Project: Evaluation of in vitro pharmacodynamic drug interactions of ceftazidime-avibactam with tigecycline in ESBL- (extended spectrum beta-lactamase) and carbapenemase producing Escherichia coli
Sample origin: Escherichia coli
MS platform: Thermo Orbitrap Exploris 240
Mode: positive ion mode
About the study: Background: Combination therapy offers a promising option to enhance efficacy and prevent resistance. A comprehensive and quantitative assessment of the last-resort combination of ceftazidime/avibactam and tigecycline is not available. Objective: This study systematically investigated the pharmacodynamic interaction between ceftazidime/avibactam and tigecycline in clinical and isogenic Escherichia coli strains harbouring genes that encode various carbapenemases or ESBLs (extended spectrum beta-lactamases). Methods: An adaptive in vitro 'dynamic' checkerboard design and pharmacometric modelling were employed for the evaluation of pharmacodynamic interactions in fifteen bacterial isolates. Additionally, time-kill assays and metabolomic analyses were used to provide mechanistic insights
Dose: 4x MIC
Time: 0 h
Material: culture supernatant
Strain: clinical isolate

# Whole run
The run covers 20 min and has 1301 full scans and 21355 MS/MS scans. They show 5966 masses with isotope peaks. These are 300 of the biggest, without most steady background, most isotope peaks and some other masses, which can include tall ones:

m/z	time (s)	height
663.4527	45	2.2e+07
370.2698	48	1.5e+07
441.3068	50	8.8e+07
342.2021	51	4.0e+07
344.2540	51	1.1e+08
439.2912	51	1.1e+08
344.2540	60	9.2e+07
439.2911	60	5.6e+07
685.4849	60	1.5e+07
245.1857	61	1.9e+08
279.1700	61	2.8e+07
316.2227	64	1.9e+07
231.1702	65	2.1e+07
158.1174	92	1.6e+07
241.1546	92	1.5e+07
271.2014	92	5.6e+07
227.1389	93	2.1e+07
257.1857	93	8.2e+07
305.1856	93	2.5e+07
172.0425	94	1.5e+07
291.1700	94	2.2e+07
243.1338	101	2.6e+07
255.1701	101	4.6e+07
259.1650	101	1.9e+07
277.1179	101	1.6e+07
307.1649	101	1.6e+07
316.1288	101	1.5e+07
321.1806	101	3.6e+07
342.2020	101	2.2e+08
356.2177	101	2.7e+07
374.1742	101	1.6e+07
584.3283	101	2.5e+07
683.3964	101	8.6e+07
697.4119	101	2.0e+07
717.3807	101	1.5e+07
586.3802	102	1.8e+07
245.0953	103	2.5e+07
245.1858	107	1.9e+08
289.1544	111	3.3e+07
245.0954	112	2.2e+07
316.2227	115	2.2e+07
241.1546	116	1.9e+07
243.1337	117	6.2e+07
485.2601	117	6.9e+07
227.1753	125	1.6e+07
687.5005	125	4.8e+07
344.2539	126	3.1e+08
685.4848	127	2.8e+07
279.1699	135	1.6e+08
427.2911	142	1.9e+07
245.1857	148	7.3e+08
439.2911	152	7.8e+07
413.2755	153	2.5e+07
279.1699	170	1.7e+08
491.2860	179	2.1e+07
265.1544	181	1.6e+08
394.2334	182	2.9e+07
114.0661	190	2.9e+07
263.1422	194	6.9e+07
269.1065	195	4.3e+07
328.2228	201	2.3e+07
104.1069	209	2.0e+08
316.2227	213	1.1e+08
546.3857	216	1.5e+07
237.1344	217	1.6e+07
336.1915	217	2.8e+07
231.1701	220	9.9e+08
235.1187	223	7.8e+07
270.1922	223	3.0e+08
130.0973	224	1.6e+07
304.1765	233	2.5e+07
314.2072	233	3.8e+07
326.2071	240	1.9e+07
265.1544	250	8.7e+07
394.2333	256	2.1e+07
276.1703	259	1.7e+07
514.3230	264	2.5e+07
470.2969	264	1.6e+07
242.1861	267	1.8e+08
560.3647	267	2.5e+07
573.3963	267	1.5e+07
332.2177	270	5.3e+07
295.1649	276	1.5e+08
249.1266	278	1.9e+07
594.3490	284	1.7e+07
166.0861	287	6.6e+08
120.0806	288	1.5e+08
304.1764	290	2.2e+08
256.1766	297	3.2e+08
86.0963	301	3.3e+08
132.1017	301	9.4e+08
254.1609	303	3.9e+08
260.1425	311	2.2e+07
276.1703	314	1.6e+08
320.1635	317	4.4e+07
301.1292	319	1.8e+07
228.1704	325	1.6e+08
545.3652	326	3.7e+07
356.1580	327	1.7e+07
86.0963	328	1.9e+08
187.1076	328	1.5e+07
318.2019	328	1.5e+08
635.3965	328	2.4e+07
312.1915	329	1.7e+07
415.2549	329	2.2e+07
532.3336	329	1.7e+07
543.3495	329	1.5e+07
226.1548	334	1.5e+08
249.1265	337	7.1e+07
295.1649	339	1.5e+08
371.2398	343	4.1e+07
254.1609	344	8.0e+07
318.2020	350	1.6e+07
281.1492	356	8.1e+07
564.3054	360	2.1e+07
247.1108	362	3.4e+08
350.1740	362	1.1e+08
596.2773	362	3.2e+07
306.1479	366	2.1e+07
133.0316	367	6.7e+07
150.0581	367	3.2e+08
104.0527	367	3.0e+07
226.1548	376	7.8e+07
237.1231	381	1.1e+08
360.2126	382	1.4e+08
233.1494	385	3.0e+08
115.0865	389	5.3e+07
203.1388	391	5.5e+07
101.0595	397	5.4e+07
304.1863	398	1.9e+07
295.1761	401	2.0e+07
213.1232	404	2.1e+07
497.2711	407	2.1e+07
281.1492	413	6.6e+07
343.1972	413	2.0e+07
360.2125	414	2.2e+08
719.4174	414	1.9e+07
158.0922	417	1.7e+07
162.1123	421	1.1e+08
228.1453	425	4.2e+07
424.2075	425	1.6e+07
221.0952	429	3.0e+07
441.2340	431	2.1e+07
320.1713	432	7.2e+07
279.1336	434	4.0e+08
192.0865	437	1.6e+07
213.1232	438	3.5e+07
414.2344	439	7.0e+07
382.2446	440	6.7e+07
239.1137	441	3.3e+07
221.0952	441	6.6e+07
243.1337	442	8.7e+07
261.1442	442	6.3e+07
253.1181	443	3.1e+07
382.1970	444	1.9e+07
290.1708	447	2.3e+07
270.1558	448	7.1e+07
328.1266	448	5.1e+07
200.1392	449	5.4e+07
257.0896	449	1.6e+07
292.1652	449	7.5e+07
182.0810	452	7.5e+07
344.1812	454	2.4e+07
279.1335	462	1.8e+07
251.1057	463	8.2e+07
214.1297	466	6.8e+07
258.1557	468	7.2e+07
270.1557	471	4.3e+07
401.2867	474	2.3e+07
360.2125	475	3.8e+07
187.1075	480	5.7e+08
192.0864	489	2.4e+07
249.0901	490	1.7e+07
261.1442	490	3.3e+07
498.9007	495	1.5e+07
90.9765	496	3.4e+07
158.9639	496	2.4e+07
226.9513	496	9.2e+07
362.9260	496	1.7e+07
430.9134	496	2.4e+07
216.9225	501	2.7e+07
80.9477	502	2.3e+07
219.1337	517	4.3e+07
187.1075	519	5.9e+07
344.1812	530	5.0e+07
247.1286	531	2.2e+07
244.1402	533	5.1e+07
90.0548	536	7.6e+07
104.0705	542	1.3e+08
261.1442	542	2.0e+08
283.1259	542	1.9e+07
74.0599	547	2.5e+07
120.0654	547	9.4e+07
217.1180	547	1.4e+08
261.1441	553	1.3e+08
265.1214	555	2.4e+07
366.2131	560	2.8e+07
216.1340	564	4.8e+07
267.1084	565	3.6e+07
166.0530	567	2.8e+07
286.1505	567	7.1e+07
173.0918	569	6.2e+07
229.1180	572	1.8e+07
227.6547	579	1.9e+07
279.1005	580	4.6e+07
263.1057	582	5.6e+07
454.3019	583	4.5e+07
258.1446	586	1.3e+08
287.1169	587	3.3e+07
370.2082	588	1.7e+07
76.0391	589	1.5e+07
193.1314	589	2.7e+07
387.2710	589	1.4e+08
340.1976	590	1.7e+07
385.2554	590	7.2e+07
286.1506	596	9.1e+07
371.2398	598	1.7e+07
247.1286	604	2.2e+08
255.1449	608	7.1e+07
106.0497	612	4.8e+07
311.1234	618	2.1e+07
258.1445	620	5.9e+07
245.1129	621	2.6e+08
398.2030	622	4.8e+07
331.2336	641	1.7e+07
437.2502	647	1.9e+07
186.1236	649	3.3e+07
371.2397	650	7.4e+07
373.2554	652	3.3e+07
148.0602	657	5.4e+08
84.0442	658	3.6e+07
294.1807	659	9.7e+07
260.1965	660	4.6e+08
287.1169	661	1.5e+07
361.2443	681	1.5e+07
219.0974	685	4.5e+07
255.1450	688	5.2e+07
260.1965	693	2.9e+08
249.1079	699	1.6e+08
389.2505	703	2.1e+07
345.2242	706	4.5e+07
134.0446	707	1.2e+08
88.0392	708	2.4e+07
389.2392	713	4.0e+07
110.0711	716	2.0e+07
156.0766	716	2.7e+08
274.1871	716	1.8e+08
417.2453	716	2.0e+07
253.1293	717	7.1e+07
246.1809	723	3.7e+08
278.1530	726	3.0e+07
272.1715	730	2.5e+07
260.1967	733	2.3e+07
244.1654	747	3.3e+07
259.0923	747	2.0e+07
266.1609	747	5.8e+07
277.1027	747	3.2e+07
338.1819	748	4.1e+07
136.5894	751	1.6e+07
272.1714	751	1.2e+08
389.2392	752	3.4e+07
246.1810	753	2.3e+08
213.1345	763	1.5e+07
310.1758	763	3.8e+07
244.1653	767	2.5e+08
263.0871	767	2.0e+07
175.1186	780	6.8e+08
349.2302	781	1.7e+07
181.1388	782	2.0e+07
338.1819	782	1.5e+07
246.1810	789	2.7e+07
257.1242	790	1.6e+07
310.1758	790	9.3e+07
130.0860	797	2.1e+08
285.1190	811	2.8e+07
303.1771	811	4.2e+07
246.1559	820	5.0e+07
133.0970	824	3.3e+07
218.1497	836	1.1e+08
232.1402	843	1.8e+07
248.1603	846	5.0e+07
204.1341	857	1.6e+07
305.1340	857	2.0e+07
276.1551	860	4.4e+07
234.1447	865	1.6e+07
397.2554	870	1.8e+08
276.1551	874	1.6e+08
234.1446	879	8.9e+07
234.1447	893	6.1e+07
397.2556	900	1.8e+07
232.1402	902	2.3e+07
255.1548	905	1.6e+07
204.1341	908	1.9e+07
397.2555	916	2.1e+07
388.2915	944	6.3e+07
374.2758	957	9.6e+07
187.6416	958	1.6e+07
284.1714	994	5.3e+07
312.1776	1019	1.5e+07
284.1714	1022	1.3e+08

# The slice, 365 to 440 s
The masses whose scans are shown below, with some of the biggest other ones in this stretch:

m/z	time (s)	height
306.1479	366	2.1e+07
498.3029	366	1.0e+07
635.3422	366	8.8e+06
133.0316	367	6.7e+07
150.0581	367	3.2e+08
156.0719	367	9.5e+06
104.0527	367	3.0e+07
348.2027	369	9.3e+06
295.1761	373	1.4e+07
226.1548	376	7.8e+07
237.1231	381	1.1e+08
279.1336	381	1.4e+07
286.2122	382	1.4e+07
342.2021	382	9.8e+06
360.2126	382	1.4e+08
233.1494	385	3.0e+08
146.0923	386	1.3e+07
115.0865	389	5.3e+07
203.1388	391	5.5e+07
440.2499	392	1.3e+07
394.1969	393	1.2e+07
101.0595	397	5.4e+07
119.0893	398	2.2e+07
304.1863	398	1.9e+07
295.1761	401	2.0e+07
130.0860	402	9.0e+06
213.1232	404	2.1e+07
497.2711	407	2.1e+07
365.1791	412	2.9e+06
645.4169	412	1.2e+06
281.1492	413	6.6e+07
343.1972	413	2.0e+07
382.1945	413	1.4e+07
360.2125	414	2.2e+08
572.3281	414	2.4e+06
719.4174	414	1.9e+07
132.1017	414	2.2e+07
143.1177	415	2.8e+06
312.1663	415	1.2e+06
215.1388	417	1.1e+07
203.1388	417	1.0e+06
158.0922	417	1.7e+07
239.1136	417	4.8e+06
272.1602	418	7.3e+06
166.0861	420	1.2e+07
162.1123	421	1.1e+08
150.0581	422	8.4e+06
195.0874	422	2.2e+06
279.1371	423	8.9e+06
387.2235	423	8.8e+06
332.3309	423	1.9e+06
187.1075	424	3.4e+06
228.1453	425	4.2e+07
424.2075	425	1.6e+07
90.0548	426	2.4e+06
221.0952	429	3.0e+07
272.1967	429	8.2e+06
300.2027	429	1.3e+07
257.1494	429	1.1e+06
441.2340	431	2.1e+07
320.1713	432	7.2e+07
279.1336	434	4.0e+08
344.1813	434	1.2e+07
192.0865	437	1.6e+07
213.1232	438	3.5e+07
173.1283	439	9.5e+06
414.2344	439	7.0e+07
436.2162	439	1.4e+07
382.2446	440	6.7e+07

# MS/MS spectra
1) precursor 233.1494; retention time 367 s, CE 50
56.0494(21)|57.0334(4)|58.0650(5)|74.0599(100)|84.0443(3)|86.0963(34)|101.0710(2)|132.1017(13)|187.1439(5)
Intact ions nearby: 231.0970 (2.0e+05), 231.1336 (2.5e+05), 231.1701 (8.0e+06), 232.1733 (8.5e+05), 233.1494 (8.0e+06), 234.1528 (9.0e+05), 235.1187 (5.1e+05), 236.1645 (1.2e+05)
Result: C10H21N2O4+; most likely C10H20N2O4 as [M+H]+. No structure assigned. Class: Carboxylic acids and derivatives.
Peak formulas, by exact mass: m/z 56.0494 C3H6N+; m/z 57.0334 C3H5O+; m/z 58.0650 C3H8N+; m/z 74.0599 C3H8NO+; m/z 86.0963 C5H12N+; m/z 132.1017 C6H14NO2+; m/z 187.1439 C9H19N2O2+ (loss of CH2O2)

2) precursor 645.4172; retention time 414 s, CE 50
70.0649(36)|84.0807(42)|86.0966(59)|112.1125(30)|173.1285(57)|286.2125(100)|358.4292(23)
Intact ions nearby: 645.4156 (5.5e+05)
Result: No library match. Formula candidates: C30H57N6O9+, score 0.25. Fragments with one fitting formula: 173.1285 C8H17N2O2+, 86.0966 C5H12N+, 84.0807 C5H10N+, 70.0649 C4H8N+.

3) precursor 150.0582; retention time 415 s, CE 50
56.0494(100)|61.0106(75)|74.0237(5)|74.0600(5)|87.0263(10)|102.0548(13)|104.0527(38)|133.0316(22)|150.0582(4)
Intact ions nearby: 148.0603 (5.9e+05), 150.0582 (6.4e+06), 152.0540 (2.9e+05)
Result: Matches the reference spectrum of Methionine. Formula C5H11NO2S, ion [M+H]+, structure CSCCC(N)C(=O)O. Belongs to Organic acids and derivatives / Carboxylic acids and derivatives.
Peak formulas, by exact mass: m/z 56.0494 C3H6N+ (loss of C2H6O2S); m/z 61.0106 C2H5S+ (loss of C3H7NO2); m/z 74.0237 C2H4NO2+ (loss of C3H8S); m/z 74.0600 C3H8NO+ (loss of C2H4OS); m/z 87.0263 C4H7S+ (loss of CH5NO2); m/z 102.0548 C4H8NO2+ (loss of CH4S); m/z 104.0527 C4H10NS+ (loss of CH2O2); m/z 133.0316 C5H9O2S+ (loss of NH3); m/z 150.0582 precursor

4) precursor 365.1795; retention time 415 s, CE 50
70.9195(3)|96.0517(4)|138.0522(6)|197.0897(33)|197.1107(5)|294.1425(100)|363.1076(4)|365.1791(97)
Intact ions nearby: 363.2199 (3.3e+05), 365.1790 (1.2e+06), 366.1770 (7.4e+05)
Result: C15H26N4NaO5+; most likely C15H26N4O5 as [M+Na]+. No structure assigned. Class: Polypeptides.
Candidates for C15H26N4O5 [M+Na]+, with the chance of each: CC(NC(=O)C1CCCN1C(=O)CNC(=O)C(N)C(C)C)C(=O)O (in silico): 22%; none of these: 78%
Peak formulas, by exact mass: m/z 138.0522 C5H9NNaO2+; m/z 197.0897 C7H14N2NaO3+; m/z 294.1425 C12H21N3NaO4+ (loss of C3H5NO); m/z 365.1791 precursor

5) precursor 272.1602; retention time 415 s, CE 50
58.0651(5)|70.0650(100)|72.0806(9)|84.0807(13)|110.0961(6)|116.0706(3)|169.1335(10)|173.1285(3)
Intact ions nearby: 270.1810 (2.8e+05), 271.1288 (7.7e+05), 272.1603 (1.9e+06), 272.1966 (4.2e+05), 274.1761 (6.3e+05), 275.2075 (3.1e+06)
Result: C12H22N3O4+; most likely C12H21N3O4 as [M+H]+. No structure assigned. Class: Carboxylic acids and derivatives.
Peak formulas, by exact mass: m/z 58.0651 C3H8N+; m/z 70.0650 C4H8N+; m/z 72.0806 C4H10N+; m/z 84.0807 C5H10N+; m/z 110.0961 C7H12N+; m/z 169.1335 C9H17N2O+

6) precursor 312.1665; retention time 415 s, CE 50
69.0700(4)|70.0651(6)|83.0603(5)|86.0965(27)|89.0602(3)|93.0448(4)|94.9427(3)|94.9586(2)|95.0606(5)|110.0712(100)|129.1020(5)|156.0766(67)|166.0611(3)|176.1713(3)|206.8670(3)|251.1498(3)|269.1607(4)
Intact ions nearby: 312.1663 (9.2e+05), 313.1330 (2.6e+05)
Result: C13H22N5O4+; most likely C13H21N5O4 as [M+H]+. No structure assigned. Class: Carboxylic acids and derivatives.
Candidates for C13H21N5O4 [M+H]+, with the chance of each: CC(C)CC(NC(N)=O)C(=O)NC(Cc1cnc[nH]1)C(=O)O (in silico): 9%; CCC(C)C(NC(N)=O)C(=O)NC(Cc1cnc[nH]1)C(=O)O (in silico): 5%; none of these: 86%
Peak formulas, by exact mass: m/z 70.0651 C4H8N+; m/z 83.0603 C4H7N2+; m/z 86.0965 C5H12N+; m/z 95.0606 C5H7N2+; m/z 110.0712 C5H8N3+; m/z 129.1020 C6H13N2O+; m/z 156.0766 C6H10N3O2+

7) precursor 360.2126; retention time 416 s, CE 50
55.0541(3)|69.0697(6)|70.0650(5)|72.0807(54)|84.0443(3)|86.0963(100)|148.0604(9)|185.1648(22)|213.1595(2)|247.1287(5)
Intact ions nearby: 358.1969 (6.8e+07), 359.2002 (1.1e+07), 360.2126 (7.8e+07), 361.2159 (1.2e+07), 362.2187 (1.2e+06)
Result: [M+H]+ of C16H29N3O6; a weak lead is Ile-Val-Glu, CCC(C)C(N)C(=O)NC(C(=O)NC(CCC(=O)O)C(=O)O)C(C)C or something close to it. Class: Polypeptides.
Candidates for C16H29N3O6 [M+H]+, with the chance of each: Ile-Val-Glu, CCC(C)C(N)C(=O)NC(C(=O)NC(CCC(=O)O)C(=O)O)C(C)C: 42%; Leu-Val-Glu, CC(C)CC(N)C(=O)NC(C(=O)NC(CCC(=O)O)C(=O)O)C(C)C: 6%; Val-Ile-Glu, CCC(C)C(NC(=O)C(N)C(C)C)C(=O)NC(CCC(=O)O)C(=O)O: 4%; none of these: 48%
Peak formulas, by exact mass: m/z 69.0697 C5H9+; m/z 70.0650 C4H8N+; m/z 72.0807 C4H10N+; m/z 86.0963 C5H12N+; m/z 148.0604 C5H10NO4+; m/z 185.1648 C10H21N2O+; m/z 247.1287 C10H19N2O5+

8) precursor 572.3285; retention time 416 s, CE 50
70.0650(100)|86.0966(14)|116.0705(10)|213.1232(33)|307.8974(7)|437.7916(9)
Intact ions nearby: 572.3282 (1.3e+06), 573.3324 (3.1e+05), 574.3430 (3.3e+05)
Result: Ion C26H46N5O9+; neutral C26H45N5O9, RDBE 7; structure open.
Peak formulas, by exact mass: m/z 70.0650 C4H8N+; m/z 86.0966 C5H12N+; m/z 116.0705 C5H10NO2+; m/z 213.1232 C10H17N2O3+

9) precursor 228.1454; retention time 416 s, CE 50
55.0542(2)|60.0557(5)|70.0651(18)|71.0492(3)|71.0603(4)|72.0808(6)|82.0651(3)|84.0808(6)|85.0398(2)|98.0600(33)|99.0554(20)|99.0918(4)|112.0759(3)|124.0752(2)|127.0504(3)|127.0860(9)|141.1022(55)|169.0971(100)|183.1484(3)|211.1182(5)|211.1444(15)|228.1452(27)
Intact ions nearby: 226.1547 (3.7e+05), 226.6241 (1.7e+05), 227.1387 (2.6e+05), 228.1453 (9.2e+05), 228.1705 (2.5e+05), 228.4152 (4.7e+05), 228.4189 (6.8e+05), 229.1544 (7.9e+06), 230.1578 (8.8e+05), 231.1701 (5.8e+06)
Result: C9H18N5O2+; most likely C9H17N5O2 as [M+H]+. No structure assigned. Class: Carboxylic acids and derivatives.
Candidates for C9H17N5O2 [M+H]+, with the chance of each: CC1NC(=O)C(CCCNC(=N)N)NC1=O (in silico): 15%; none of these: 85%
Peak formulas, by exact mass: m/z 70.0651 C4H8N+; m/z 71.0603 C3H7N2+; m/z 72.0808 C4H10N+; m/z 84.0808 C5H10N+; m/z 98.0600 C5H8NO+; m/z 99.0554 C4H7N2O+; m/z 99.0918 C5H11N2+; m/z 127.0860 C6H11N2O+; m/z 141.1022 C7H13N2O+ (loss of C2H5N3O); m/z 169.0971 C8H13N2O2+ (loss of CH5N3); m/z 211.1182 C9H15N4O2+ (loss of NH3); m/z 228.1452 precursor

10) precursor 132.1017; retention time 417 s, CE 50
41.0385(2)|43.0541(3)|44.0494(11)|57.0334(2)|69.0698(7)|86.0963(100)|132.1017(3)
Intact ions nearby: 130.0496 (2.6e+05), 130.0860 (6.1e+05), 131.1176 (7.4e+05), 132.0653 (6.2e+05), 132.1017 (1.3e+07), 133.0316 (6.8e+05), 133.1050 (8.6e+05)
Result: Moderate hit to Leucine, CC(C)CC(N)C(=O)O; C6H13NO2 as [M+H]+. The formula is firmer than the structure. The spectrum does not separate it from Norleucine (CCCCC(N)C(=O)O).
Peak formulas, by exact mass: m/z 41.0385 C3H5+ (loss of C3H9NO2); m/z 43.0541 C3H7+ (loss of C3H7NO2); m/z 44.0494 C2H6N+ (loss of C4H8O2); m/z 69.0698 C5H9+ (loss of CH5NO2); m/z 86.0963 C5H12N+ (loss of CH2O2); m/z 132.1017 precursor

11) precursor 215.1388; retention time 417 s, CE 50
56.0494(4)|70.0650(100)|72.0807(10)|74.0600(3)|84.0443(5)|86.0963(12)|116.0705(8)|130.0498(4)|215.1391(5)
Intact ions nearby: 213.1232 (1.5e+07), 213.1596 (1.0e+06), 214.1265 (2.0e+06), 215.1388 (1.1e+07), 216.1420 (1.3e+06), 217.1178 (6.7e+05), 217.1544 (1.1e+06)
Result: Neutral formula C10H18N2O3 ([M+H]+); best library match H-Pro-Val-OH, SMILES CC(C)C(NC(=O)C1CCCN1)C(=O)O.
Peak formulas, by exact mass: m/z 70.0650 C4H8N+ pyrrolinium (proline/pyrrolidine immonium); m/z 72.0807 C4H10N+ valine immonium; m/z 74.0600 C3H8NO+; m/z 84.0443 C4H6NO+; m/z 86.0963 C5H12N+; m/z 116.0705 C5H10NO2+ (piece *NC(C(=O)O)C(C)C); m/z 215.1391 precursor

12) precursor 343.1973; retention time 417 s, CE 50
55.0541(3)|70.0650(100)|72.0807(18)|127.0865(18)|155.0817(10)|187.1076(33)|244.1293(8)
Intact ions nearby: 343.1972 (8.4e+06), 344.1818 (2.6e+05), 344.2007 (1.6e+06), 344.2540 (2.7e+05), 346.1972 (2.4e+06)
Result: Elutes with scan 4, and the two masses fit one molecule, C15H26N4O5, as [M+Na]+ there and [M+H]+ here. That would make the ion C15H27N4O5+.
Candidates for C15H26N4O5 [M+H]+, with the chance of each: CC(NC(=O)C1CCCN1C(=O)CNC(=O)C(N)C(C)C)C(=O)O (in silico): 23%; none of these: 77%
Peak formulas, by exact mass: m/z 70.0650 C4H8N+; m/z 72.0807 C4H10N+; m/z 127.0865 C6H11N2O+; m/z 155.0817 C7H11N2O2+; m/z 187.1076 C8H15N2O3+; m/z 244.1293 C10H18N3O4+ (loss of C5H9NO)

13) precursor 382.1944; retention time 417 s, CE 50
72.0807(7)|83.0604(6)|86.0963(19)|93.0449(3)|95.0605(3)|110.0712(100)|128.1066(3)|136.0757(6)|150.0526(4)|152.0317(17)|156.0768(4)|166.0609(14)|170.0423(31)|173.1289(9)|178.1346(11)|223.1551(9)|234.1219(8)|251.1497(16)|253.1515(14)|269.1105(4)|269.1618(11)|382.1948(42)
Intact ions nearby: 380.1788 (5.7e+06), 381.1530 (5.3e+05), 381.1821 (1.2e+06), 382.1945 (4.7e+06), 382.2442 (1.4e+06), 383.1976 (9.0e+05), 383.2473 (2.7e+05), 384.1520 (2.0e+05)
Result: Appears at about the same time as scan 7, and the two masses fit one molecule, C16H29N3O6, as [M+H]+ there and [M+Na]+ here. That would make the ion C16H29N3NaO6+.
Candidates for C16H29N3O6 [M+Na]+, with the chance of each: Ile-Val-Glu, CCC(C)C(N)C(=O)NC(C(=O)NC(CCC(=O)O)C(=O)O)C(C)C: 14%; Leu-Val-Glu, CC(C)CC(N)C(=O)NC(C(=O)NC(CCC(=O)O)C(=O)O)C(C)C: 9%; none of these: 77%
Peak formulas, by exact mass: m/z 72.0807 C4H10N+; m/z 83.0604 C4H7N2+; m/z 86.0963 C5H12N+; m/z 110.0712 C5H8N3+; m/z 136.0757 C8H10NO+; m/z 152.0317 C5H7NNaO3+; m/z 156.0768 C6H10N3O2+; m/z 166.0609 C7H8N3O2+; m/z 170.0423 C5H9NNaO4+; m/z 173.1289 C8H17N2O2+; m/z 178.1346 C10H16N3+; m/z 234.1219 C10H17N3NaO2+; m/z 251.1497 C11H23O6+; m/z 253.1515 C11H22N2NaO3+; m/z 382.1948 precursor

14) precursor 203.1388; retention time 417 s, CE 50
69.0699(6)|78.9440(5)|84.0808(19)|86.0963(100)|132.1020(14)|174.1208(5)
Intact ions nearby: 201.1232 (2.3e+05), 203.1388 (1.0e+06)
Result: The ion is C9H19N2O3+. Class: Carboxylic acids and derivatives.
Peak formulas, by exact mass: m/z 69.0699 C5H9+; m/z 84.0808 C5H10N+; m/z 86.0963 C5H12N+; m/z 132.1020 C6H14NO2+ (loss of C3H5NO)

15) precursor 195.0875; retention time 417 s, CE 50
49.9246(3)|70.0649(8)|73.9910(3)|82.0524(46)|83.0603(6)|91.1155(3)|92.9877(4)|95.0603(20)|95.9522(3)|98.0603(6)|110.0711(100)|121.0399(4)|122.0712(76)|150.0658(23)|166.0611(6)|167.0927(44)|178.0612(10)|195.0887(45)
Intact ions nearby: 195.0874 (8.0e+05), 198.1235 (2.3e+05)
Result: The ion is C8H11N4O2+. Class: Carboxylic acids and derivatives. May be an in-source fragment.
Peak formulas, by exact mass: m/z 70.0649 C4H8N+; m/z 83.0603 C4H7N2+; m/z 95.0603 C5H7N2+; m/z 98.0603 C5H8NO+ (loss of C3H3N3O); m/z 110.0711 C5H8N3+ (loss of C3H3NO2); m/z 122.0712 C6H8N3+ (loss of C2H3NO2); m/z 150.0658 C7H8N3O+ (loss of CH3NO); m/z 166.0611 C7H8N3O2+ (loss of CH3N); m/z 167.0927 C7H11N4O+ (loss of CO); m/z 178.0612 C8H8N3O2+ (loss of NH3); m/z 195.0887 precursor

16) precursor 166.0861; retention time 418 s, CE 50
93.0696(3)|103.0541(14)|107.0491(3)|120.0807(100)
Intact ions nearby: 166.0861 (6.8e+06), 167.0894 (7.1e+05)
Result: Level 2: Phenylalanine | C9H11NO2 | [M+H]+ | NC(Cc1ccccc1)C(=O)O. Belongs to Carboxylic acids and derivatives.
Peak formulas, by exact mass: m/z 93.0696 C7H9+ (loss of C2H3NO2); m/z 103.0541 C8H7+ (loss of CH5NO2); m/z 107.0491 C7H7O+ (loss of C2H5NO); m/z 120.0807 C8H10N+ (loss of CH2O2)

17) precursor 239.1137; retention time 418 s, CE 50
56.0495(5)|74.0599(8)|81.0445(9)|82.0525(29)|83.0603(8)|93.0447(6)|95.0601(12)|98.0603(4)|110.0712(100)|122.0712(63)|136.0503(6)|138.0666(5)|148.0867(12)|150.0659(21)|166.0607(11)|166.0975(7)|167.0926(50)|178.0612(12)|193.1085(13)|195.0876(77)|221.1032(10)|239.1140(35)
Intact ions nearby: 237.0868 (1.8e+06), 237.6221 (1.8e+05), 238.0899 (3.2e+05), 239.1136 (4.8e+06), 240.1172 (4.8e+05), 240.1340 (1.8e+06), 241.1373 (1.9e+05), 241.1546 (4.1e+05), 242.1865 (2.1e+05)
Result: The ion is C10H15N4O3+. Class: Carboxylic acids and derivatives. May be an in-source fragment.
Peak formulas, by exact mass: m/z 56.0495 C3H6N+; m/z 74.0599 C3H8NO+; m/z 81.0445 C4H5N2+; m/z 83.0603 C4H7N2+; m/z 93.0447 C5H5N2+; m/z 95.0601 C5H7N2+; m/z 98.0603 C5H8NO+; m/z 110.0712 C5H8N3+; m/z 122.0712 C6H8N3+; m/z 136.0503 C6H6N3O+; m/z 138.0666 C6H8N3O+; m/z 148.0867 C8H10N3+ (loss of C2H5NO3); m/z 150.0659 C7H8N3O+ (loss of C3H7NO2); m/z 166.0607 C7H8N3O2+ (loss of C3H7NO); m/z 166.0975 C8H12N3O+ (loss of C2H3NO2); m/z 167.0926 C7H11N4O+ (loss of C3H4O2); m/z 178.0612 C8H8N3O2+ (loss of C2H7NO); m/z 193.1085 C9H13N4O+ (loss of CH2O2); m/z 195.0876 C8H11N4O2+ (loss of C2H4O); m/z 221.1032 C10H13N4O2+ (loss of H2O); m/z 239.1140 precursor

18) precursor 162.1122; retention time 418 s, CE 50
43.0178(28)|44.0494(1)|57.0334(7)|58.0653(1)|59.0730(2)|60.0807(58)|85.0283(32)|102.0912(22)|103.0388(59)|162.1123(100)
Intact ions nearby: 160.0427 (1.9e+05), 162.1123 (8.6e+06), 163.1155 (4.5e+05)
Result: The ion is C7H16NO3+. Class: Organonitrogen compounds.
Peak formulas, by exact mass: m/z 43.0178 C2H3O+; m/z 57.0334 C3H5O+; m/z 60.0807 C3H10N+; m/z 85.0283 C4H5O2+; m/z 102.0912 C5H12NO+ (loss of C2H4O2); m/z 103.0388 C4H7O3+ (loss of C3H9N); m/z 162.1123 precursor

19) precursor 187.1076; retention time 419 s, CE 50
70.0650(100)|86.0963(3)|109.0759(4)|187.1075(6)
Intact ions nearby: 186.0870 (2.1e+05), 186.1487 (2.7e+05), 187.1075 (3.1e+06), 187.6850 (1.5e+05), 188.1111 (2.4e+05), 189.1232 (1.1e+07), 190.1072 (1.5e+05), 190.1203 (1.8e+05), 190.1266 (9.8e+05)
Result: The ion is C8H15N2O3+. May be an in-source fragment.
Peak formulas, by exact mass: m/z 70.0650 C4H8N+; m/z 187.1075 precursor

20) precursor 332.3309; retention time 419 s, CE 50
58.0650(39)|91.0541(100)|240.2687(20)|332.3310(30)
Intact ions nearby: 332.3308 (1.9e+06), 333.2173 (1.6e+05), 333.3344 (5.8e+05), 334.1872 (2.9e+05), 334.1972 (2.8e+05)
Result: Benzyl-dimethyl-tetradecylammonium, CCCCCCCCCCCCCC[N+](C)(C)Cc1ccccc1 or a close isomer (C23H42N, [M]+). Class: Benzene and substituted derivatives.
Peak formulas, by exact mass: m/z 58.0650 C3H8N+; m/z 91.0541 C7H7+; m/z 240.2687 C16H34N+ (loss of C7H8); m/z 332.3310 precursor

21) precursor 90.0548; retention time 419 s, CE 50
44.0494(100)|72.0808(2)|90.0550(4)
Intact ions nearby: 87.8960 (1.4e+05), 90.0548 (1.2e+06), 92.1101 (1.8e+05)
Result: The ion is C3H8NO2+.
Candidates for C3H7NO2 [M+H]+, with the chance of each: Alanine, CC(N)C(=O)O: 5%; Sarcosine, CNCC(=O)O: 4%; beta-Alanine, NCCC(=O)O: 4%; none of these: 87%
Peak formulas, by exact mass: m/z 44.0494 C2H6N+ (loss of CH2O2); m/z 90.0550 precursor

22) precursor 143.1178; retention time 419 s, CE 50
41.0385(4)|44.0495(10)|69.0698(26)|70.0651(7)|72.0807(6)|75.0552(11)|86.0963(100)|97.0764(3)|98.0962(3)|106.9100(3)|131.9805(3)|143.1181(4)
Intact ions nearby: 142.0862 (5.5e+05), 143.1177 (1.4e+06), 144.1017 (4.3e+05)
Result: The ion is C7H15N2O+. Class: Carboxylic acids and derivatives.
Peak formulas, by exact mass: m/z 44.0495 C2H6N+ (loss of C5H9NO); m/z 69.0698 C5H9+ (loss of C2H6N2O); m/z 70.0651 C4H8N+ (loss of C3H7NO); m/z 72.0807 C4H10N+ (loss of C3H5NO); m/z 75.0552 C2H7N2O+ (loss of C5H8); m/z 86.0963 C5H12N+ (loss of C2H3NO); m/z 143.1181 precursor

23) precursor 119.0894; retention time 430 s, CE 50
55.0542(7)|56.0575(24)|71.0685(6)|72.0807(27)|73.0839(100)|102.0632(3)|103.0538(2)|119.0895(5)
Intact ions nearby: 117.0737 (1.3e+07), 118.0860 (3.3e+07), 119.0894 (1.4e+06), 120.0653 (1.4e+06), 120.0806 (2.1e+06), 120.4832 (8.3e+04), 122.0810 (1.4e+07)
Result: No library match. No formula scored well. Neutral losses: CH2O2 to 73.0839.

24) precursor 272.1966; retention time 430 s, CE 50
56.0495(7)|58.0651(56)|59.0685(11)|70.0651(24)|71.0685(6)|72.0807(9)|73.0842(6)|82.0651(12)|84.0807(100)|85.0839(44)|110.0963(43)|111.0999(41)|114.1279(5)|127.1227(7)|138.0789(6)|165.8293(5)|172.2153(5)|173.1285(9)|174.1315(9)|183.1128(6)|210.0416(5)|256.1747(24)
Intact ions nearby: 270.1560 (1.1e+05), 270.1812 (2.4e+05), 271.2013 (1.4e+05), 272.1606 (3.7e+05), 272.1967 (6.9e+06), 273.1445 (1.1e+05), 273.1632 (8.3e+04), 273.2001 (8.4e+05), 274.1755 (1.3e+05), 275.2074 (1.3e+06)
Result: C13H26N3O3+; most likely C13H25N3O3 as [M+H]+. No structure assigned. This scan alone may not settle the call.
Peak formulas, by exact mass: m/z 56.0495 C3H6N+; m/z 58.0651 C3H8N+; m/z 70.0651 C4H8N+; m/z 72.0807 C4H10N+; m/z 82.0651 C5H8N+; m/z 84.0807 C5H10N+; m/z 110.0963 C7H12N+; m/z 114.1279 C7H16N+; m/z 127.1227 C7H15N2+; m/z 173.1285 C8H17N2O2+ (loss of C5H9NO); m/z 183.1128 C9H15N2O2+ (loss of C4H11NO)

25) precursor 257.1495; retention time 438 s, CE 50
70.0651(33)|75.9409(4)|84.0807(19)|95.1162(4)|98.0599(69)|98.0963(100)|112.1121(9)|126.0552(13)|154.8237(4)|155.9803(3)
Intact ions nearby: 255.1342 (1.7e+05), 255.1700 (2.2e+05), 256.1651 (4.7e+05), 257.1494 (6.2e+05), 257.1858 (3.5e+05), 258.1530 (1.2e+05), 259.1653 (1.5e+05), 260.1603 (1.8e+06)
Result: C12H21N2O4+; most likely C12H20N2O4 as [M+H]+. No structure assigned. Class: Carboxylic acids and derivatives.
Candidates for C12H20N2O4 [M+H]+, with the chance of each: CCC(C)C(NC(=O)CN1CCCC1=O)C(=O)O: 10%; CC(C)CC(NC(=O)C1CCCN1C=O)C(=O)O (in silico): 6%; CCC(C)C(NC(=O)C1CCCN1C=O)C(=O)O (in silico): 5%; CC(C)CC(NC(=O)CN1CCCC1=O)C(=O)O: 3%; none of these: 76%
Peak formulas, by exact mass: m/z 70.0651 C4H8N+; m/z 84.0807 C5H10N+; m/z 98.0599 C5H8NO+; m/z 98.0963 C6H12N+; m/z 112.1121 C7H14N+; m/z 126.0552 C6H8NO2+

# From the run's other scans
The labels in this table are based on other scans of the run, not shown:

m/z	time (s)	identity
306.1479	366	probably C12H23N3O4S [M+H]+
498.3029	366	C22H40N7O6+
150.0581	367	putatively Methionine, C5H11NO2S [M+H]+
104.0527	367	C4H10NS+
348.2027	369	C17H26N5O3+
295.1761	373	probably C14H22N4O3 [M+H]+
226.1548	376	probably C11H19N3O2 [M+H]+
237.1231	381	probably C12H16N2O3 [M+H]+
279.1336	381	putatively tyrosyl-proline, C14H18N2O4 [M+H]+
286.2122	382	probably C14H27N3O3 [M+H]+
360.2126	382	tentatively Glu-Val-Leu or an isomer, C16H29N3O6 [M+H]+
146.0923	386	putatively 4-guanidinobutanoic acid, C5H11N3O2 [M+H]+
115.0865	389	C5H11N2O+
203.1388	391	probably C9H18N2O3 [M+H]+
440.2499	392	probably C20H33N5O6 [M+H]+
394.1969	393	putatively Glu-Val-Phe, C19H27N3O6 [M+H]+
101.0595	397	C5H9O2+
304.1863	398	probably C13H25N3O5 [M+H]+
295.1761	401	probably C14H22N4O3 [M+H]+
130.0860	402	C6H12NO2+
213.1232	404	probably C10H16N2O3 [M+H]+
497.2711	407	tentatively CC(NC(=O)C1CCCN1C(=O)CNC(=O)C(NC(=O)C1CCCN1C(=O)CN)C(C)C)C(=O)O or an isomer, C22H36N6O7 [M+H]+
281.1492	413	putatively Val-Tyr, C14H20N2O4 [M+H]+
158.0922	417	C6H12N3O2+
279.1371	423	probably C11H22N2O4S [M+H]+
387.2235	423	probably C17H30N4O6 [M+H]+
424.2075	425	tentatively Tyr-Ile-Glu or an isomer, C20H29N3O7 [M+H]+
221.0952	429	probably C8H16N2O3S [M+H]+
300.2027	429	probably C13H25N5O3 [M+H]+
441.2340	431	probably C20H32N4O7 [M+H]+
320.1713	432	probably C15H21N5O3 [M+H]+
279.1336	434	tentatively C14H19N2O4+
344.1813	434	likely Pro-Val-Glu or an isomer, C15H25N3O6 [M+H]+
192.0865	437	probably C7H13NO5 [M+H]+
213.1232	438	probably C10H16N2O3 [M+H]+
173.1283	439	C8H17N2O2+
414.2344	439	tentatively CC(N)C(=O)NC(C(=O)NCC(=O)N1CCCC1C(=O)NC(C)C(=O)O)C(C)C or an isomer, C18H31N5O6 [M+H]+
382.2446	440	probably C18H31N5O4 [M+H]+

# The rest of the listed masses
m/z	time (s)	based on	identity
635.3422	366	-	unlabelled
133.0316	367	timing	probably [M+H-NH3]+ of the molecule that gives 150.0581 (putatively Methionine)
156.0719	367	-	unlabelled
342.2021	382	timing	probably [M+H-H2O]+ of the molecule that gives 360.2126 (tentatively Glu-Val-Leu or an isomer)
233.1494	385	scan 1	probably C10H20N2O4 [M+H]+
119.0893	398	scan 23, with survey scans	probably an isotope peak of 118.0860
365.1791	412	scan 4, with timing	probably [M+Na]+ of the molecule that gives 343.1972 (C15H26N4O5)
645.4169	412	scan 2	unlabelled
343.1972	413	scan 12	probably C15H26N4O5 [M+H]+
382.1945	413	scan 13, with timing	probably [M+Na]+ of the molecule that gives 360.2125 (tentatively Ile-Val-Glu or an isomer)
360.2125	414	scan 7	tentatively Ile-Val-Glu or an isomer, C16H29N3O6 [M+H]+
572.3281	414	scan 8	C26H46N5O9+
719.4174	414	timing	probably [2M+H]+ of the molecule that gives 360.2125 (tentatively Ile-Val-Glu or an isomer)
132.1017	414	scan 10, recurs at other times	tentatively Leucine or an isomer, C6H13NO2 [M+H]+ (perhaps background, or a peak's tail)
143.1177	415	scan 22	C7H15N2O+
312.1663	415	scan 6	probably C13H21N5O4 [M+H]+
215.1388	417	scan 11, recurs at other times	putatively H-Pro-Val-OH, C10H18N2O3 [M+H]+ (perhaps background, or a peak's tail)
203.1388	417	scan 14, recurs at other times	C9H19N2O3+ (perhaps background, or a peak's tail)
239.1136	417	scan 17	C10H15N4O3+
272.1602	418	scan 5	probably C12H21N3O4 [M+H]+
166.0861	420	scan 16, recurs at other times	putatively Phenylalanine, C9H11NO2 [M+H]+ (perhaps background, or a peak's tail)
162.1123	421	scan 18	C7H16NO3+
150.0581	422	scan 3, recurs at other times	putatively Methionine, C5H11NO2S [M+H]+ (perhaps background, or a peak's tail)
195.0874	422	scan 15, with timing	C8H11N4O2+, probably an in-source fragment of the molecule that gives 239.1136 (C10H15N4O3+)
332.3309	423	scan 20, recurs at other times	Benzyl-dimethyl-tetradecylammonium or an isomer, C23H42N [M]+, usually a lab contaminant (perhaps background, or a peak's tail)
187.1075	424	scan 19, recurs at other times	C8H15N2O3+ (perhaps background, or a peak's tail)
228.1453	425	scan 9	probably C9H17N5O2 [M+H]+
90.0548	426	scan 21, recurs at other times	C3H8NO2+ (perhaps background, or a peak's tail)
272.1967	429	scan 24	probably C13H25N3O3 [M+H]+
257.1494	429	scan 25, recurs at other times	probably C12H20N2O4 [M+H]+ (perhaps background, or a peak's tail)
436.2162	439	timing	probably [M+Na]+ of the molecule that gives 414.2344 (C18H31N5O6)

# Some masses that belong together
- At 367 s, 2 masses probably come from one molecule, putatively Methionine (C5H11NO2S): 150.0581 [M+H]+ and 133.0316 [M+H-NH3]+.
- At 382 s, 2 masses probably come from one molecule, tentatively Glu-Val-Leu or an isomer (C16H29N3O6): 360.2126 [M+H]+ and 342.2021 [M+H-H2O]+.
- At 413 s, 2 masses probably come from one molecule, C15H26N4O5: 343.1972 [M+H]+ and 365.1791 [M+Na]+.
- At 414 s, 3 masses probably come from one molecule, tentatively Ile-Val-Glu or an isomer (C16H29N3O6): 360.2125 [M+H]+, 382.1945 [M+Na]+ and 719.4174 [2M+H]+.
- At 439 s, 2 masses probably come from one molecule, tentatively CC(N)C(=O)NC(C(=O)NCC(=O)N1CCCC1C(=O)NC(C)C(=O)O)C(C)C or an isomer (C18H31N5O6): 414.2344 [M+H]+ and 436.2162 [M+Na]+.